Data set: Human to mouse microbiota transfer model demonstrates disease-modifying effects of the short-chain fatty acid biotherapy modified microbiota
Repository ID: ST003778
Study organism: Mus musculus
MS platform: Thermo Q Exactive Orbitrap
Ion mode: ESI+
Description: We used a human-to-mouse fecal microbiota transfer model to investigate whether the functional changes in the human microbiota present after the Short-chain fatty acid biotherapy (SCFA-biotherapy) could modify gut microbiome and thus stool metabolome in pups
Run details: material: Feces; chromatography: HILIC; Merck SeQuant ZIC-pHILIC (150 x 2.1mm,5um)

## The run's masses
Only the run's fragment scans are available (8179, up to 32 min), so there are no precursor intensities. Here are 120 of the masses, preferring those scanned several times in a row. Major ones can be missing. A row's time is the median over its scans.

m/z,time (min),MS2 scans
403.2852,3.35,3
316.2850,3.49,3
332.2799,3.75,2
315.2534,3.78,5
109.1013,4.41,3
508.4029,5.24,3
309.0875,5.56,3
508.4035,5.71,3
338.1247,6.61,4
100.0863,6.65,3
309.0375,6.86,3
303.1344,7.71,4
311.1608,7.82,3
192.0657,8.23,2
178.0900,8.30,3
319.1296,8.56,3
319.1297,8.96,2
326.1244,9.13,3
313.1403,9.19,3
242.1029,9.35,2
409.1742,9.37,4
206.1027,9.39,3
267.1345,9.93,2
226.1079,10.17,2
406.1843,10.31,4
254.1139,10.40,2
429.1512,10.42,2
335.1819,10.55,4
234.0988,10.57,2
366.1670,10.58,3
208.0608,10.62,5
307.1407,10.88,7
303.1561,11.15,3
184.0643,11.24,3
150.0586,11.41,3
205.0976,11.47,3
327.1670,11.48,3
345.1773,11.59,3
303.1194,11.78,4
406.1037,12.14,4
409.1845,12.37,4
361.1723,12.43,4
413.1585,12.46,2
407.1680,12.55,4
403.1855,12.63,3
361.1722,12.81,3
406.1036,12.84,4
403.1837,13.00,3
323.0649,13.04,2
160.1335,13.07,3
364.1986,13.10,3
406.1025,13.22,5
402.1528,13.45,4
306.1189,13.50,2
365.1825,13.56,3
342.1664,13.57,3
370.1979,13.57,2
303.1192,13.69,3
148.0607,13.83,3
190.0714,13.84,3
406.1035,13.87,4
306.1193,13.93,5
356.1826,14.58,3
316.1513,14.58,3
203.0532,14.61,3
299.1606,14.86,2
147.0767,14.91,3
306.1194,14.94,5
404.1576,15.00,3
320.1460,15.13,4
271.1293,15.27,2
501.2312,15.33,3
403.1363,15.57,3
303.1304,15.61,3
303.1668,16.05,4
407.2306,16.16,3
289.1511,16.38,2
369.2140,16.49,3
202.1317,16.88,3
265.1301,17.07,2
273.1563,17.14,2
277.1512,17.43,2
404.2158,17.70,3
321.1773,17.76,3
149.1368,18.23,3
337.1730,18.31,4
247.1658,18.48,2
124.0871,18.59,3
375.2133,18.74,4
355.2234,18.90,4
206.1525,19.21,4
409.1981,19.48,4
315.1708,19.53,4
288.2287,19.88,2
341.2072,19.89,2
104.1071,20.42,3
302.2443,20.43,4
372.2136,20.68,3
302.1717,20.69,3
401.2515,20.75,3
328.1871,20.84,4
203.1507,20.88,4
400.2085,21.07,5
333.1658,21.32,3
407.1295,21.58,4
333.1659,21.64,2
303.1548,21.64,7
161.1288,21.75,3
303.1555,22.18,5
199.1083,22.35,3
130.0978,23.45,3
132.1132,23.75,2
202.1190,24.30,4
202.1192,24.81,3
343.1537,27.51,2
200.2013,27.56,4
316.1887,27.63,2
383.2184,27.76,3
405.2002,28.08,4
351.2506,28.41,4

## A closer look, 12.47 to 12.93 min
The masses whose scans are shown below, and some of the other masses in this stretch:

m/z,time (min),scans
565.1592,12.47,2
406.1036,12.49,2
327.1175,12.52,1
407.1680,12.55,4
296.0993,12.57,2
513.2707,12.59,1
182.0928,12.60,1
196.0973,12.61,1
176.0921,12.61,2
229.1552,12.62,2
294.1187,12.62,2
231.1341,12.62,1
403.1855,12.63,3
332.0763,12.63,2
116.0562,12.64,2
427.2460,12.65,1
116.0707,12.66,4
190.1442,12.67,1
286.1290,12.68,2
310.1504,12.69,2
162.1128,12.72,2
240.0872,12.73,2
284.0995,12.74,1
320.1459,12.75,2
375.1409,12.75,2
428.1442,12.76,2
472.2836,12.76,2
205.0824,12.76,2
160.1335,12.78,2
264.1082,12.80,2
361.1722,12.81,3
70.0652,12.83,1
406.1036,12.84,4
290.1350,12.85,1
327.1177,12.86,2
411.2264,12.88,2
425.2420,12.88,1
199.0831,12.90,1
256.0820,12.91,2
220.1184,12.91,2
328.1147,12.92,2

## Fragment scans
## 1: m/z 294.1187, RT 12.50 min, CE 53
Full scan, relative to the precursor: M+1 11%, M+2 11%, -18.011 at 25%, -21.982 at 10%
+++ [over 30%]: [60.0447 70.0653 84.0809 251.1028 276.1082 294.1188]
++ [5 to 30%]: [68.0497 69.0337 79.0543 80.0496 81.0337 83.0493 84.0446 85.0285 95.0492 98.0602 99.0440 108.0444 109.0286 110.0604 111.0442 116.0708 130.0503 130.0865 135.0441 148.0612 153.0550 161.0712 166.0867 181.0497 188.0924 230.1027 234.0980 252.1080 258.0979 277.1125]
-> C11H20NO8+; most likely C11H19NO8 as [M+H]+. No structure assigned.
Fragment ions:
  294.1188 C11H20NO8+ (precursor)
  276.1082 C11H18NO7+
  258.0979 C11H16NO6+
  252.1080 C9H18NO7+
  234.0980 C9H16NO6+
  230.1027 C10H16NO5+
  188.0924 C8H14NO4+
  181.0497 C9H9O4+
  166.0867 C9H12NO2+
  153.0550 C8H9O3+
  148.0612 C5H10NO4+
  135.0441 C8H7O2+
  130.0865 C6H12NO2+
  130.0503 C5H8NO3+
  116.0708 C5H10NO2+
  111.0442 C6H7O2+
  110.0604 C6H8NO+
  109.0286 C6H5O2+
  108.0444 C6H6NO+
  99.0440 C5H7O2+
  98.0602 C5H8NO+
  95.0492 C6H7O+
  85.0285 C4H5O2+
  84.0809 C5H10N+
  84.0446 C4H6NO+
  83.0493 C5H7O+
  81.0337 C5H5O+
  80.0496 C5H6N+
  79.0543 C6H7+
  70.0653 C4H8N+
  69.0337 C4H5O+
  68.0497 C4H6N+
  60.0447 C2H6NO+

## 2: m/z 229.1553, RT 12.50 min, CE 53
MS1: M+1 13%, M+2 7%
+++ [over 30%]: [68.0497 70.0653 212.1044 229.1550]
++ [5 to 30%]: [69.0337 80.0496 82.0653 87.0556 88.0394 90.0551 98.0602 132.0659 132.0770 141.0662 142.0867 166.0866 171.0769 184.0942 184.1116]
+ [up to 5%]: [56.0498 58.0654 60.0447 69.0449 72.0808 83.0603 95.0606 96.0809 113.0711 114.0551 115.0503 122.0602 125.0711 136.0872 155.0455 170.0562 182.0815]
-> Ion formula probably C11H21N2O3+. The call may need more than this one scan.
Fragment ions:
  229.1550 C11H21N2O3+ (precursor)
  171.0769 C7H11N2O3+
  166.0866 C9H12NO2+
  142.0867 C7H12NO2+
  141.0662 C6H9N2O2+
  132.0659 C5H10NO3+
  125.0711 C6H9N2O+
  115.0503 C4H7N2O2+
  98.0602 C5H8NO+
  96.0809 C6H10N+
  95.0606 C5H7N2+
  90.0551 C3H8NO2+
  88.0394 C3H6NO2+
  87.0556 C3H7N2O+
  82.0653 C5H8N+
  80.0496 C5H6N+
  70.0653 C4H8N+
  69.0337 C4H5O+
  68.0497 C4H6N+
  60.0447 C2H6NO+
  58.0654 C3H8N+

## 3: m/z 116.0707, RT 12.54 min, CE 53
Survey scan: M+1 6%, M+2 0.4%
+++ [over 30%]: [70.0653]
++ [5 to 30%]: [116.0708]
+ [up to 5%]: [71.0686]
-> Ion formula C5H10NO2+; adduct and structure open. May be an in-source fragment.
Fragment ions:
  116.0708 C5H10NO2+ (precursor)
  70.0653 C4H8N+

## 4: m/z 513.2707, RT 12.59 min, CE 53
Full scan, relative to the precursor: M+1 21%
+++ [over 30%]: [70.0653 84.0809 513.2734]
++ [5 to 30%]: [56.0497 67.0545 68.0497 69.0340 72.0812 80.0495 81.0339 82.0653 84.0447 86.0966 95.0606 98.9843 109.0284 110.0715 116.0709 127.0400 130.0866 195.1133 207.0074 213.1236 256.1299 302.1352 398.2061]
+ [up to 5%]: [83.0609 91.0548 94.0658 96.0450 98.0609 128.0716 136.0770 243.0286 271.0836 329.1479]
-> Small ions: 130.0866 C6H12NO2+, 116.0709 C5H10NO2+, 110.0715 C5H8N3+, 109.0284 C6H5O2+, 95.0606 C5H7N2+, 86.0966 C5H12N+, 84.0809 C5H10N+, 84.0447 C4H6NO+, 82.0653 C5H8N+, 81.0339 C5H5O+, 80.0495 C5H6N+, 72.0812 C4H10N+, 70.0653 C4H8N+, 69.0340 C4H5O+, 68.0497 C4H6N+, 67.0545 C5H7+, 56.0497 C3H6N+.

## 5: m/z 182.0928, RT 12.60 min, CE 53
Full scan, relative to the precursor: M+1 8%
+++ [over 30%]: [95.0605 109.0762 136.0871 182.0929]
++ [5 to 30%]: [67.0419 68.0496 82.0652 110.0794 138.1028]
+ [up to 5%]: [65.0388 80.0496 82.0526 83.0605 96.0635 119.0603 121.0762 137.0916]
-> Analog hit: histidine | NC(Cc1cnc[nH]1)C(=O)O | [M+H]+ | delta +26.0157 | +C2H2. Ion C8H12N3O2+, neutral C8H11N3O2. The link is tentative.
Fragment ions:
  182.0929 C8H12N3O2+ (precursor)
  136.0871 C7H10N3+
  121.0762 C7H9N2+
  119.0603 C7H7N2+
  109.0762 C6H9N2+
  95.0605 C5H7N2+
  83.0605 C4H7N2+
  82.0652 C5H8N+
  80.0496 C5H6N+
  68.0496 C4H6N+

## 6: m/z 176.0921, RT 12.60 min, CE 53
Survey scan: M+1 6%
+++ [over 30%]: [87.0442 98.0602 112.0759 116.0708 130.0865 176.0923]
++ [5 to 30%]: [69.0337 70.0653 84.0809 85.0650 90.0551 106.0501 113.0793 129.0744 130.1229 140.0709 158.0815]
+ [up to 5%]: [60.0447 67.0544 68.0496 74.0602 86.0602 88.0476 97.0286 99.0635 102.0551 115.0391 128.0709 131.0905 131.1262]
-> [M+H]+ of C7H13NO4; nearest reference CC(NCCCC(=O)O)C(=O)O, or a close isomer.
Fragment ions:
  176.0923 C7H14NO4+ (precursor)
  158.0815 C7H12NO3+
  140.0709 C7H10NO2+
  130.0865 C6H12NO2+
  112.0759 C6H10NO+
  90.0551 C3H8NO2+
  87.0442 C4H7O2+
  84.0809 C5H10N+
  69.0337 C4H5O+

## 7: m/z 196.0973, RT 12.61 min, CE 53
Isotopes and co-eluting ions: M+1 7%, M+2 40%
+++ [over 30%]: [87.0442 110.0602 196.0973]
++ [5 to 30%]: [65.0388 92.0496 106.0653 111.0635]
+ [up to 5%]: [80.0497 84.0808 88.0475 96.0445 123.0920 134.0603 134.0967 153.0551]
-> Ion formula C10H14NO3+; adduct and structure open.
Fragment ions:
  196.0973 C10H14NO3+ (precursor)
  134.0967 C9H12N+
  134.0603 C8H8NO+
  110.0602 C6H8NO+
  106.0653 C7H8N+
  92.0496 C6H6N+
  87.0442 C4H7O2+
  65.0388 C5H5+

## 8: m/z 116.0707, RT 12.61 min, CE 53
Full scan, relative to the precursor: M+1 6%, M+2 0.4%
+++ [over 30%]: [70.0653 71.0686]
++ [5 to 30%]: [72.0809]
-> Ion formula C5H10NO2+; adduct and structure open. May be an in-source fragment. Much of the strong signal is not assigned to this ion.

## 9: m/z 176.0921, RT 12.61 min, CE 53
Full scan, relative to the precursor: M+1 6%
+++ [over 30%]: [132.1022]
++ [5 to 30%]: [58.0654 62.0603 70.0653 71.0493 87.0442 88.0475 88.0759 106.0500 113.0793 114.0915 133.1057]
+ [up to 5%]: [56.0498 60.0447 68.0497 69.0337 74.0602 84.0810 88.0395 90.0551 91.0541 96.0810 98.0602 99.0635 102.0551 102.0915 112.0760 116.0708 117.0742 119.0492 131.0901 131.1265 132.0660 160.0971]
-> C7H14NO4+; most likely C7H13NO4 as [M+H]+. No structure assigned.
Fragment ions:
  132.1022 C6H14NO2+
  114.0915 C6H12NO+
  106.0500 C3H8NO3+
  88.0759 C4H10NO+
  87.0442 C4H7O2+
  71.0493 C4H7O+
  70.0653 C4H8N+
  62.0603 C2H8NO+
  58.0654 C3H8N+

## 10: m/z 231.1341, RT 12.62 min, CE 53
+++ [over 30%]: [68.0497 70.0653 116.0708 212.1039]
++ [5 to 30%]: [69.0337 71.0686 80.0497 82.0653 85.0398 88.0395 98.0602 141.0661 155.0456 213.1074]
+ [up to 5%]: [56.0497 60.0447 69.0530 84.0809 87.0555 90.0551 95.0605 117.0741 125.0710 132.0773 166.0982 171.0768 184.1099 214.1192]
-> Ion formula probably C10H19N2O4+. Class: Carboxylic acids and derivatives. The spectrum may be mixed.
Fragment ions:
  141.0661 C6H9N2O2+
  116.0708 C5H10NO2+
  98.0602 C5H8NO+
  88.0395 C3H6NO2+
  85.0398 C3H5N2O+
  82.0653 C5H8N+
  80.0497 C5H6N+
  70.0653 C4H8N+
  69.0337 C4H5O+
  68.0497 C4H6N+

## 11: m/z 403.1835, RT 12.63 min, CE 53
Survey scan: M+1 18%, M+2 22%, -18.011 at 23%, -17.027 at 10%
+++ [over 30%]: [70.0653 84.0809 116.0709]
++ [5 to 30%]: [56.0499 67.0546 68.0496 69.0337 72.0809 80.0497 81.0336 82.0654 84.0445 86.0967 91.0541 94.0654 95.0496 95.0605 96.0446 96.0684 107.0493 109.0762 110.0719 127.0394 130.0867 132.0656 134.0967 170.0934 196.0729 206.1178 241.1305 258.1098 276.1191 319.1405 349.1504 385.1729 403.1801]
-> Ion formula probably C16H27N4O8+. The call may need more than this one scan.
Fragment ions:
  403.1801 C16H27N4O8+ (precursor)
  385.1729 C16H25N4O7+
  349.1504 C16H21N4O5+
  319.1405 C15H19N4O4+
  276.1191 C10H18N3O6+
  258.1098 C10H16N3O5+
  241.1305 C10H17N4O3+
  206.1178 C12H16NO2+
  196.0729 C8H10N3O3+
  170.0934 C7H12N3O2+
  134.0967 C9H12N+
  132.0656 C5H10NO3+
  130.0867 C6H12NO2+
  127.0394 C6H7O3+
  116.0709 C5H10NO2+
  110.0719 C5H8N3+
  109.0762 C6H9N2+
  107.0493 C7H7O+
  96.0446 C5H6NO+
  95.0605 C5H7N2+
  95.0496 C6H7O+
  94.0654 C6H8N+
  91.0541 C7H7+
  86.0967 C5H12N+
  84.0809 C5H10N+
  84.0445 C4H6NO+
  82.0654 C5H8N+
  81.0336 C5H5O+
  80.0497 C5H6N+
  72.0809 C4H10N+
  70.0653 C4H8N+
  69.0337 C4H5O+
  68.0496 C4H6N+
  67.0546 C5H7+
  56.0499 C3H6N+
Possible structures for C16H26N4O8 [M+H]+ (probability):
  CC(O)C(NC(=O)CNC(=O)C(N)CCC(=O)O)C(=O)N1CCCC1C(=O)O (in silico): 0.10
  not listed: 0.90

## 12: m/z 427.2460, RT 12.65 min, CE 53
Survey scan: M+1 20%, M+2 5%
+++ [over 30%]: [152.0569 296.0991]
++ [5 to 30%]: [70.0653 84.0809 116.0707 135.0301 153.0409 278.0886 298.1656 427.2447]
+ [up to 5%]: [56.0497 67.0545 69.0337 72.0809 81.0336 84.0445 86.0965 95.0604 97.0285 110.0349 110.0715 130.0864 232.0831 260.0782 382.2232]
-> Small ions: 135.0301 C5H3N4O+, 116.0707 C5H10NO2+, 84.0809 C5H10N+, 70.0653 C4H8N+.

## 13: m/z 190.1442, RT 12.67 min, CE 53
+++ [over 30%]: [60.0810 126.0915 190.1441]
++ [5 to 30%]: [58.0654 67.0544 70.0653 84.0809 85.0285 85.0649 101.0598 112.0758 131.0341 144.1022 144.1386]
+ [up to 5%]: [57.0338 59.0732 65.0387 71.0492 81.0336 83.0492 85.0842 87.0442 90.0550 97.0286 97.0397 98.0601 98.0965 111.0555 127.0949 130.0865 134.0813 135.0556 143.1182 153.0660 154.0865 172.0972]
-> C9H20NO3+; most likely C9H19NO3 as [M+H]+. No structure assigned. The spectrum may be mixed.
Fragment ions:
  190.1441 C9H20NO3+ (precursor)
  144.1386 C8H18NO+
  144.1022 C7H14NO2+
  130.0865 C6H12NO2+
  126.0915 C7H12NO+
  112.0758 C6H10NO+
  101.0598 C5H9O2+
  98.0965 C6H12N+
  98.0601 C5H8NO+
  90.0550 C3H8NO2+
  87.0442 C4H7O2+
  85.0649 C5H9O+
  85.0285 C4H5O2+
  84.0809 C5H10N+
  81.0336 C5H5O+
  71.0492 C4H7O+
  70.0653 C4H8N+
  67.0544 C5H7+
  60.0810 C3H10N+
  58.0654 C3H8N+

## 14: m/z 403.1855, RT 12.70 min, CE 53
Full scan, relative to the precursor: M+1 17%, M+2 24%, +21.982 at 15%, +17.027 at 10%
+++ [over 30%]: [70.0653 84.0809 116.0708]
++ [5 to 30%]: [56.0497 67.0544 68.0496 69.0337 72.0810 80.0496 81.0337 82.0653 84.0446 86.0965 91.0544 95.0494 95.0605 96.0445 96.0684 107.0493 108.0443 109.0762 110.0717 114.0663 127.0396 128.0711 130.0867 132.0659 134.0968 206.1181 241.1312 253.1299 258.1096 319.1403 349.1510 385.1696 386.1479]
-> Small ions: 134.0968 C9H12N+, 132.0659 C5H10NO3+, 130.0867 C6H12NO2+, 128.0711 C6H10NO2+, 127.0396 C6H7O3+, 116.0708 C5H10NO2+, 114.0663 C4H8N3O+, 110.0717 C5H8N3+, 109.0762 C6H9N2+, 108.0443 C6H6NO+, 107.0493 C7H7O+, 96.0445 C5H6NO+, 95.0605 C5H7N2+, 95.0494 C6H7O+, 91.0544 C7H7+, 86.0965 C5H12N+, 84.0809 C5H10N+, 84.0446 C4H6NO+, 82.0653 C5H8N+, 81.0337 C5H5O+, 80.0496 C5H6N+, 72.0810 C4H10N+, 70.0653 C4H8N+, 69.0337 C4H5O+, 68.0496 C4H6N+, 67.0544 C5H7+, 56.0497 C3H6N+.

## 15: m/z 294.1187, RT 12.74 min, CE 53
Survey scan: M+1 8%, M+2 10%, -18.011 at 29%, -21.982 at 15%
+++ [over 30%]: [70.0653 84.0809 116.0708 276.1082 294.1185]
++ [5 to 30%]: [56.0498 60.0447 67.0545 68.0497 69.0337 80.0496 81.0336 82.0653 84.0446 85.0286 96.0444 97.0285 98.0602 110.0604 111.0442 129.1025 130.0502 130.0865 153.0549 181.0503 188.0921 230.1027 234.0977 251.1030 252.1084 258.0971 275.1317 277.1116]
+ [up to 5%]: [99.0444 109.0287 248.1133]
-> Ion formula probably C11H20NO8+.
Fragment ions:
  294.1185 C11H20NO8+ (precursor)
  276.1082 C11H18NO7+
  258.0971 C11H16NO6+
  252.1084 C9H18NO7+
  248.1133 C10H18NO6+
  234.0977 C9H16NO6+
  230.1027 C10H16NO5+
  188.0921 C8H14NO4+
  181.0503 C9H9O4+
  153.0549 C8H9O3+
  130.0865 C6H12NO2+
  130.0502 C5H8NO3+
  116.0708 C5H10NO2+
  111.0442 C6H7O2+
  110.0604 C6H8NO+
  109.0287 C6H5O2+
  99.0444 C5H7O2+
  98.0602 C5H8NO+
  97.0285 C5H5O2+
  96.0444 C5H6NO+
  85.0286 C4H5O2+
  84.0809 C5H10N+
  84.0446 C4H6NO+
  82.0653 C5H8N+
  81.0336 C5H5O+
  80.0496 C5H6N+
  70.0653 C4H8N+
  69.0337 C4H5O+
  68.0497 C4H6N+
  67.0545 C5H7+
  60.0447 C2H6NO+
  56.0498 C3H6N+

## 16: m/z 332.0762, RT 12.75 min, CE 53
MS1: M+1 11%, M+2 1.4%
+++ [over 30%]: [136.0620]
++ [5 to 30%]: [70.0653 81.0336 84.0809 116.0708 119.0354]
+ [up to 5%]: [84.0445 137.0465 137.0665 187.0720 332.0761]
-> Tentative: Deoxyadenosine monophosphate (C10H14N5O6P, [M+H]+), Nc1ncnc2c1ncn2C1CC(O)C(COP(=O)(O)O)O1, or a close isomer.
Fragment ions:
  332.0761 C10H15N5O6P+ (precursor)
  137.0465 C5H5N4O+
  136.0620 C5H6N5+
  119.0354 C5H3N4+
  81.0336 C5H5O+

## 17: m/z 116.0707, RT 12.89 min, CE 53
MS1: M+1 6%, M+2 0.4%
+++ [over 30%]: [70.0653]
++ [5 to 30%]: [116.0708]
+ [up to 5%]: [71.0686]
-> Likely Proline, O=C(O)C1CCCN1 or a close isomer (C5H9NO2, [M+H]+). Class: Carboxylic acids and derivatives.
Fragment ions:
  116.0708 C5H10NO2+ (precursor)
  70.0653 C4H8N+
Possible structures for C5H9NO2 [M+H]+ (probability):
  Proline, O=C(O)C1CCCN1: 0.46
  not listed: 0.54

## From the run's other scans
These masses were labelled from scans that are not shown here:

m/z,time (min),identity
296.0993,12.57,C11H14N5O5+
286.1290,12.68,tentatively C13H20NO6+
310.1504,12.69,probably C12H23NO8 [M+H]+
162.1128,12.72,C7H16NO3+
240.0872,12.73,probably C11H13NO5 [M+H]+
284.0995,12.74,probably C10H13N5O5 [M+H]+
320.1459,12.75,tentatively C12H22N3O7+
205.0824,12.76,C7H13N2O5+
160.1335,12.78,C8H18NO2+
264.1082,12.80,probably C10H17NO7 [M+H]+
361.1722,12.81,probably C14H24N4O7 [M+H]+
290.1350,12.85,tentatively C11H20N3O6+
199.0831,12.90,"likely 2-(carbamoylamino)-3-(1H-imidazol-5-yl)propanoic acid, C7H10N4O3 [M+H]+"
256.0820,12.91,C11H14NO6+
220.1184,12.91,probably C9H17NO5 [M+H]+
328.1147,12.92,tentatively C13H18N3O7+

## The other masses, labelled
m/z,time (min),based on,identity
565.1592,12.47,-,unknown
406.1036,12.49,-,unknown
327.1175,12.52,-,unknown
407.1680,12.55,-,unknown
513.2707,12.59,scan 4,unknown
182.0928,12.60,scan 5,probably C8H11N3O2 [M+H]+
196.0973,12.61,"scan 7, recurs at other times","C10H14NO3+ (perhaps background, or a peak's tail)"
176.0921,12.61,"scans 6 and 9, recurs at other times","tentatively CC(NCCCC(=O)O)C(=O)O or an isomer, C7H13NO4 [M+H]+ (perhaps background, or a peak's tail)"
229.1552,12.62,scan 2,tentatively C11H21N2O3+
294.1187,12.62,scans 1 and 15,probably C11H19NO8 [M+H]+
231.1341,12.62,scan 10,tentatively C10H19N2O4+ (the spectrum may be mixed)
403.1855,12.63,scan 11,tentatively C16H27N4O8+
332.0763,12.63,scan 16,"tentatively Deoxyadenosine monophosphate or an isomer, C10H14N5O6P [M+H]+"
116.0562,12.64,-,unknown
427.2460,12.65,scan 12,unknown
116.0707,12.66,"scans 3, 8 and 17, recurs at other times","likely Proline or an isomer, C5H9NO2 [M+H]+ (perhaps background, or a peak's tail)"
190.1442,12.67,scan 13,probably C9H19NO3 [M+H]+ (the spectrum may be mixed)
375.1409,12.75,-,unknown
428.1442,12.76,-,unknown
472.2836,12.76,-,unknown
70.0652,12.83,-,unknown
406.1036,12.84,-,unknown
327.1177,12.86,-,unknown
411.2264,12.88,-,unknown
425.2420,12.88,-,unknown